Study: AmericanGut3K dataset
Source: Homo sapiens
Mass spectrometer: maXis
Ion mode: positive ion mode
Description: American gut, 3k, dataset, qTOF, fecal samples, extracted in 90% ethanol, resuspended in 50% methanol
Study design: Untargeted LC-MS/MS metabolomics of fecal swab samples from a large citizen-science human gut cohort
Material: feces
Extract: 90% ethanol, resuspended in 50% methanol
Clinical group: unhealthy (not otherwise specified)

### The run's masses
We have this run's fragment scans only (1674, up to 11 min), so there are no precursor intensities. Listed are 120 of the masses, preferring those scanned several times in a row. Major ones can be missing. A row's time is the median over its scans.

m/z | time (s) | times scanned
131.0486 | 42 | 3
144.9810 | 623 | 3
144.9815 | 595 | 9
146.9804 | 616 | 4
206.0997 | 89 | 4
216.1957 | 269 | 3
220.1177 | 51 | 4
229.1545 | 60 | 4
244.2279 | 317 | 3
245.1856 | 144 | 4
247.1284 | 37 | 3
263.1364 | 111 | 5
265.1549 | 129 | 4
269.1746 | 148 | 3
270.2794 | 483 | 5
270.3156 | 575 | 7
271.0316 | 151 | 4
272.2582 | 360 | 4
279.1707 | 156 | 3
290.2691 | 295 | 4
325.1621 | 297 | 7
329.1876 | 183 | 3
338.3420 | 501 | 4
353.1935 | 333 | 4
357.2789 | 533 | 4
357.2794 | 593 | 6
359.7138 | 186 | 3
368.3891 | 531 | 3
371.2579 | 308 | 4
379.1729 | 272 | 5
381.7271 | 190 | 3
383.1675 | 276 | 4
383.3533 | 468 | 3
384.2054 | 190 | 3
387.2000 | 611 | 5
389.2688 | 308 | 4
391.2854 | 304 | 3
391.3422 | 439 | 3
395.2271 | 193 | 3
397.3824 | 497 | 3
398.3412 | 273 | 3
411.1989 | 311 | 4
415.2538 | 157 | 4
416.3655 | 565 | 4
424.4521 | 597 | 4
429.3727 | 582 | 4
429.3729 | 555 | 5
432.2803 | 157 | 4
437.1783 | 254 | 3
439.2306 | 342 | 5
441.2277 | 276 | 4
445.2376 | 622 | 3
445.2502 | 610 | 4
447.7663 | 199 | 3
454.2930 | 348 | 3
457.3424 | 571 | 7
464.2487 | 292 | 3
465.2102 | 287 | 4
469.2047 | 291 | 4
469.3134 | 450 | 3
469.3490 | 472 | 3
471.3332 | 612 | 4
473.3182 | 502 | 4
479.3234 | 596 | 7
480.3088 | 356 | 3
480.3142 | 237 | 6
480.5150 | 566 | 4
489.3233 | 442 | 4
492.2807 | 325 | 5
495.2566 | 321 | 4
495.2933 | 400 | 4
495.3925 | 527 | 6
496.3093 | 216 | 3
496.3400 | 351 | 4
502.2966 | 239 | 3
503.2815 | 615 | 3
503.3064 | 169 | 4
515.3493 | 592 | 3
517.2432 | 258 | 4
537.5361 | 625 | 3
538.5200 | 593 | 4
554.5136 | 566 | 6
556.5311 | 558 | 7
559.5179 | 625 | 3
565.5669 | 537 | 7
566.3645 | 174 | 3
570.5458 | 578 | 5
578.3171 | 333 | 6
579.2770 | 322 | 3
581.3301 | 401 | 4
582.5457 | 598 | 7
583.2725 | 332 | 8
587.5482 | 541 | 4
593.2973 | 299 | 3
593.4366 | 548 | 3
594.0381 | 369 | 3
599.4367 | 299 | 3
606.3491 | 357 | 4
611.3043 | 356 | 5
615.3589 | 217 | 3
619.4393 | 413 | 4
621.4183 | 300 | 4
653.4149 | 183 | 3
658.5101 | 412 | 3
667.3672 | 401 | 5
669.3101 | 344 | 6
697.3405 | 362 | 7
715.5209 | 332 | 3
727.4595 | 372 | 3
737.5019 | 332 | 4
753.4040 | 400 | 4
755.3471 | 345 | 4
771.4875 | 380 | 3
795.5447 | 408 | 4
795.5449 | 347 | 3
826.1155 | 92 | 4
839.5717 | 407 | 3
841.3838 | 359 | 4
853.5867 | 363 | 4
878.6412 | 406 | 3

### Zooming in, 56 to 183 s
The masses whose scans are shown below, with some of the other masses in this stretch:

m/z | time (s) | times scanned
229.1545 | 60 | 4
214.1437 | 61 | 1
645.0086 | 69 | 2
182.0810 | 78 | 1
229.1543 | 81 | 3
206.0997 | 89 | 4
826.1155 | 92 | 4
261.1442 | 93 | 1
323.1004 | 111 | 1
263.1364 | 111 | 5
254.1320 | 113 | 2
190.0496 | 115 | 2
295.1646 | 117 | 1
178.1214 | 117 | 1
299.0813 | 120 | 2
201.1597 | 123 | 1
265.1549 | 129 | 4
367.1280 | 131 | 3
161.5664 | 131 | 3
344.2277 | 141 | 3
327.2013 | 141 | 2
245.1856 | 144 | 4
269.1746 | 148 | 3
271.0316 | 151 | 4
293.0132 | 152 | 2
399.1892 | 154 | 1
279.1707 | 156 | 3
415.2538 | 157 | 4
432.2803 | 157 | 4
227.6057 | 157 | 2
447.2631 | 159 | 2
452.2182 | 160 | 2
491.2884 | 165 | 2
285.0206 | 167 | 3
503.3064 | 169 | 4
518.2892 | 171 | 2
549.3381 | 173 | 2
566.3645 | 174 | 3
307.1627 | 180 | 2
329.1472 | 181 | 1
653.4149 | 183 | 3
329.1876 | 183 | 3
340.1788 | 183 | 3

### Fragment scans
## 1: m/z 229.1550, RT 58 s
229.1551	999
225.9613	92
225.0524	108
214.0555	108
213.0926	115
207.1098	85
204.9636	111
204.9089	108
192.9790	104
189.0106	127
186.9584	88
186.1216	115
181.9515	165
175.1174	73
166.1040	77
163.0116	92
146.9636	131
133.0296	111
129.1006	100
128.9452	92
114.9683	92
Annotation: Best ion formula, uncertain: C11H21N2O3+. A better scan would help confirm this. Much of the strong signal is not assigned to this ion.

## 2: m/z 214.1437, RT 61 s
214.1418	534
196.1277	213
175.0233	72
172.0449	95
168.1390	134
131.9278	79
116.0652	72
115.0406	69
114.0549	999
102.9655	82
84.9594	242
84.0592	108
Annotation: C11H20NO3+; most likely C11H19NO3 as [M+H]+. No structure assigned. A better scan would help confirm this.
Peaks: 214.1418: C11H20NO3+ precursor; 114.0549: C5H8NO2+

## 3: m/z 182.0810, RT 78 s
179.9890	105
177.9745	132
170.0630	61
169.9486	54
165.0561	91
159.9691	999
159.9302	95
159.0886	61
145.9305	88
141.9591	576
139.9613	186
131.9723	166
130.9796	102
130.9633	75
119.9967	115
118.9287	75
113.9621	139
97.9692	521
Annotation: Best ion formula, uncertain: C9H12NO3+. Much of the strong signal is not assigned to this ion.

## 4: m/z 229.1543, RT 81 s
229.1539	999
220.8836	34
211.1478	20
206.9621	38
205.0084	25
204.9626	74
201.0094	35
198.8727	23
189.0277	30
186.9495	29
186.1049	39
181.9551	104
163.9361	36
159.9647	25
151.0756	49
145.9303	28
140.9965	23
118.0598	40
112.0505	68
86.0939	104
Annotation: Composition C11H21N2O3+; not identified further. A better scan would help confirm this.

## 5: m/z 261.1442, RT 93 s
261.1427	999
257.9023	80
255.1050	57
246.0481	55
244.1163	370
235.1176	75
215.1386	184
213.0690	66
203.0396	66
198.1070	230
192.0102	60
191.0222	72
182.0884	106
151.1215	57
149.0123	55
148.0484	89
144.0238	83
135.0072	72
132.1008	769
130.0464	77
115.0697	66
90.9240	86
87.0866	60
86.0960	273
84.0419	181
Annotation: [M+H]+ of C11H20N2O5; a weak lead is gamma-Glutamylleucine, CC(C)CC(NC(=O)CCC(N)C(=O)O)C(=O)O or something close to it. Likely class: Carboxylic acids and derivatives.
Peaks: 261.1427: C11H21N2O5+ precursor; 244.1163: C11H18NO5+; 215.1386: C10H19N2O3+; 151.1215: C9H15N2+; 132.1008: C6H14NO2+; 86.0960: C5H12N+

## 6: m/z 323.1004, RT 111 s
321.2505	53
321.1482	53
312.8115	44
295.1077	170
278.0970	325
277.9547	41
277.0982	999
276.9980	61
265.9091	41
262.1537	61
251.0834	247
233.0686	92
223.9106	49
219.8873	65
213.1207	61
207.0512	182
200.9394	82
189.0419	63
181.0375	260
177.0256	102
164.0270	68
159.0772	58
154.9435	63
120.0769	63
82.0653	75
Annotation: Best ion formula, uncertain: C11H20N2O7P+. A better scan would help confirm this.

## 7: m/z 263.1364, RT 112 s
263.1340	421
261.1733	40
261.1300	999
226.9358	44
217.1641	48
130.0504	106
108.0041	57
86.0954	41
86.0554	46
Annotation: Best ion formula, uncertain: C12H20N2NaO3+. Another ion of the same compound would help confirm this.

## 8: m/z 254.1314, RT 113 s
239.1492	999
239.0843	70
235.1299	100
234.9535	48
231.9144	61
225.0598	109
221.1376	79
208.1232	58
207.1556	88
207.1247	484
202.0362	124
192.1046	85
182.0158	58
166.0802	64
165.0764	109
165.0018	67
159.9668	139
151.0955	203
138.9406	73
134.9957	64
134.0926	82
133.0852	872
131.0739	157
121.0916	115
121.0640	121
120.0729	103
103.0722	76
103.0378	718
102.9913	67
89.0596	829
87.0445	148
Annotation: Likely magnesium adduct ion: MgC8H21N3O3Na+.

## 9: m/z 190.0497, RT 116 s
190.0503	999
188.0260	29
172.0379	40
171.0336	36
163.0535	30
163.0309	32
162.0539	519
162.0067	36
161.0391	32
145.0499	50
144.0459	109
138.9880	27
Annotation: C10H8NO3+; most likely C10H7NO3 as [M+H]+. No structure assigned. A better scan would help confirm this.
Possible structures for C10H7NO3 [M+H]+ (probability): Kynurenic acid, O=C(O)c1cc(=O)c2ccccc2[nH]1, p=28%; 8-hydroxy-2-quinolinecarboxylic acid, O=C(O)c1ccc2cccc(O)c2n1, p=8%; other, p=64%
Peaks: 190.0503: C10H8NO3+ precursor; 172.0379: C10H6NO2+; 162.0539: C9H8NO2+

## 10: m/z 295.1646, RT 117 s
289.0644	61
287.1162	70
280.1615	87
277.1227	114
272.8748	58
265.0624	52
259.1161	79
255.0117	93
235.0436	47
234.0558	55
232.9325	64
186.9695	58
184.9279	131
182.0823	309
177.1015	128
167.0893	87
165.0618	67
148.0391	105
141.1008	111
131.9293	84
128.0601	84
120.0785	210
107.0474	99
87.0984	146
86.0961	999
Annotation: Best ion formula, uncertain: C15H23N2O4+. Likely class: Carboxylic acids and derivatives.
Possible structures for C15H22N2O4 [M+H]+ (probability): H-Leu-Tyr-OH, CC(C)CC(N)C(=O)NC(Cc1ccc(O)cc1)C(=O)O, p=14%; Ile-Tyr, CCC(C)C(N)C(=O)NC(Cc1ccc(O)cc1)C(=O)O, p=5%; other, p=81%
Peaks: 182.0823: C12H10N2+•; 177.1015: C10H13N2O+; 148.0391: C8H6NO2+; 141.1008: C7H13N2O+; 86.0961: C5H12N+

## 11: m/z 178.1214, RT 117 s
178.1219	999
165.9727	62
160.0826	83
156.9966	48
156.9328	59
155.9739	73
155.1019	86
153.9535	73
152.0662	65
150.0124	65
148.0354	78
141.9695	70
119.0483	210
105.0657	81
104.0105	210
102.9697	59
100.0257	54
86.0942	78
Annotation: Losses from the precursor: C3H9N to 119.0483. Low-mass fragments fit 119.0483 C8H7O+. No confident formula. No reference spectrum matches.

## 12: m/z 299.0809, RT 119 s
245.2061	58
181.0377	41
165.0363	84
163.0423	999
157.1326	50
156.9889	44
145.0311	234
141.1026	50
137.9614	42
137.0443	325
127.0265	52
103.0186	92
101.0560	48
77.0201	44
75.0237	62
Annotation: [M+H]+ of C11H14N4O4S; probably 5'-Methylthioinosine, CSCC1OC(n2cnc3c(=O)[nH]cnc32)C(O)C1O or a near isomer. Likely class: 5'-deoxyribonucleosides.
Possible structures for C11H14N4O4S [M+H]+ (probability): 5'-Methylthioinosine, CSCC1OC(n2cnc3c(=O)[nH]cnc32)C(O)C1O, p=48%; CSC1OC(Cn2cnc3c(=O)[nH]cnc32)C(O)C1O, p=8%; CSC1C(O)C(CO)OC1n1cnc2c(=O)[nH]cnc21, p=3%; other, p=41%
Peaks: 165.0363: C9H9OS+; 163.0423: C6H11O3S+; 145.0311: C6H9O2S+; 141.1026: C7H13N2O+

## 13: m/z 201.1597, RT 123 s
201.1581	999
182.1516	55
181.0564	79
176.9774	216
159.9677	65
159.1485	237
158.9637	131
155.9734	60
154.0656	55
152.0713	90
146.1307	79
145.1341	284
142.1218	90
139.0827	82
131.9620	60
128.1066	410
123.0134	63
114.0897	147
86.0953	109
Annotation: C10H21N2O2+; most likely C10H20N2O2 as [M+H]+. No structure assigned.

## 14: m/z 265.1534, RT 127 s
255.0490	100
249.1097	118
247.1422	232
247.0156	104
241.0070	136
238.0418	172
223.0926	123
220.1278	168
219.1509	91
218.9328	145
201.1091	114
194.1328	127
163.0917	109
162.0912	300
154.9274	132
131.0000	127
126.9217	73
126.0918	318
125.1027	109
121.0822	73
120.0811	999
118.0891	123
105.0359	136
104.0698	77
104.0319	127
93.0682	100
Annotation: Losses from the precursor: H2O to 247.1422. Low-mass fragments fit 104.0698 C4H10NO2+. No confident formula. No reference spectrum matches.

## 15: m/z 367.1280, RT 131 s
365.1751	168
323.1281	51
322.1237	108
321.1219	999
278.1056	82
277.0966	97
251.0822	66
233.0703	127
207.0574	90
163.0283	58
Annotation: C20H19N2O5+; most likely C20H18N2O5 as [M+H]+. No structure assigned. A better scan would help confirm this.
Peaks: 321.1219: C19H17N2O3+; 277.0966: C17H13N2O2+; 233.0703: C15H9N2O+

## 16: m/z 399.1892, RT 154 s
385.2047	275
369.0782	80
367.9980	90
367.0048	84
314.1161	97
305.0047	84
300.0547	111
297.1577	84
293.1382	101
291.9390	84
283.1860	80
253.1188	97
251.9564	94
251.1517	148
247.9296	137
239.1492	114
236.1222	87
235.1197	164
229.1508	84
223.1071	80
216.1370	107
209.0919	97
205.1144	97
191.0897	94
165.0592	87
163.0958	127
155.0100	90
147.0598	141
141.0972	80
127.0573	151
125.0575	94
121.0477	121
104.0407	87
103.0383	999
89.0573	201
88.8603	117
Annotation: Low-mass fragments fit 163.0958 C7H15O4+, 103.0383 C4H7O3+. No confident formula. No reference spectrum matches.

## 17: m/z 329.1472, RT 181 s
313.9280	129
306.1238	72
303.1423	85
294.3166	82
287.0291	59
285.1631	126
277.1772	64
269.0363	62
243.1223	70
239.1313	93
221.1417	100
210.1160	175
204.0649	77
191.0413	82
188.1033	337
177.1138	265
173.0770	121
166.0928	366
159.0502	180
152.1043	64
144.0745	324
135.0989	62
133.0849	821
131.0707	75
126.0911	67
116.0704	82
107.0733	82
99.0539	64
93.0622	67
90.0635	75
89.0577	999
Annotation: Best ion formula, uncertain: C16H22N2NaO4+.

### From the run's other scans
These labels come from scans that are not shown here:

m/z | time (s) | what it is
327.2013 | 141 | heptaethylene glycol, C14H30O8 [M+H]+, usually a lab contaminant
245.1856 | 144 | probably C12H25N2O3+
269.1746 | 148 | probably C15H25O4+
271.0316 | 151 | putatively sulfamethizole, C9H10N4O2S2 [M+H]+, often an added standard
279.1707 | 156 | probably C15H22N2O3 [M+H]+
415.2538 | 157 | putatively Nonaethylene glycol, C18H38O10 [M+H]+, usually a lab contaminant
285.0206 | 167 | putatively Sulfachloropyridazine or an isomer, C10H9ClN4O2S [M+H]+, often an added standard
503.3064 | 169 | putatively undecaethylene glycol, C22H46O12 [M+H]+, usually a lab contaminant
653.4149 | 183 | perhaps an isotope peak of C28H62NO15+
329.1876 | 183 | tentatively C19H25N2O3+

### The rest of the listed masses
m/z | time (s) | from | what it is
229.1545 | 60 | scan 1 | tentatively C11H21N2O3+ (the spectrum may be mixed)
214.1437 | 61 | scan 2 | probably C11H19NO3 [M+H]+
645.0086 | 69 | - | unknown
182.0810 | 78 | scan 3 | tentatively C9H12NO3+ (the spectrum may be mixed)
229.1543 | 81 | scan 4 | probably C11H21N2O3+
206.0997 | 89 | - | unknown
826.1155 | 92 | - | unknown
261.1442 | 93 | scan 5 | tentatively gamma-Glutamylleucine or an isomer, C11H20N2O5 [M+H]+
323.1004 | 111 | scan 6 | tentatively C11H20N2O7P+
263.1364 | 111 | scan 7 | tentatively C12H20N2NaO3+
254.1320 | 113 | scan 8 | probably a magnesium adduct ion
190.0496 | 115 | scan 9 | probably C10H7NO3 [M+H]+
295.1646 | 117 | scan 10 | tentatively C15H23N2O4+
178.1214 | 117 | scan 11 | unknown
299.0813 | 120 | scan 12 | likely 5'-Methylthioinosine or an isomer, C11H14N4O4S [M+H]+
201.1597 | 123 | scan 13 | probably C10H20N2O2 [M+H]+
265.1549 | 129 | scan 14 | unknown
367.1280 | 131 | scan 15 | probably C20H18N2O5 [M+H]+
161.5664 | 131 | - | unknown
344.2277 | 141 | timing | probably [M+NH4]+ of the molecule that gives 327.2013 (heptaethylene glycol), usually a lab contaminant
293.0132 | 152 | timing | probably [M+Na]+ of the molecule that gives 271.0316 (putatively sulfamethizole), often an added standard
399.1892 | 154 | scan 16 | unknown
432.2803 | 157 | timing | probably [M+NH4]+ of the molecule that gives 415.2538 (putatively Nonaethylene glycol), usually a lab contaminant
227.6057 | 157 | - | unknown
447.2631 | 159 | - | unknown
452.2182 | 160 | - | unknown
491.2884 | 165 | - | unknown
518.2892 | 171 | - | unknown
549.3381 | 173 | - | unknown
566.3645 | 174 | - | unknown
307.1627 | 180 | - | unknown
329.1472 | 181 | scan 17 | tentatively C16H22N2NaO4+
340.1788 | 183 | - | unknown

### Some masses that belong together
- At 141 s, 2 masses probably come from one molecule, heptaethylene glycol (C14H30O8), usually a lab contaminant: 327.2013 [M+H]+ and 344.2277 [M+NH4]+.
- At 151 s, 2 masses probably come from one molecule, putatively sulfamethizole (C9H10N4O2S2), often an added standard: 271.0316 [M+H]+ and 293.0132 [M+Na]+.
- At 157 s, 2 masses probably come from one molecule, putatively Nonaethylene glycol (C18H38O10), usually a lab contaminant: 415.2538 [M+H]+ and 432.2803 [M+NH4]+.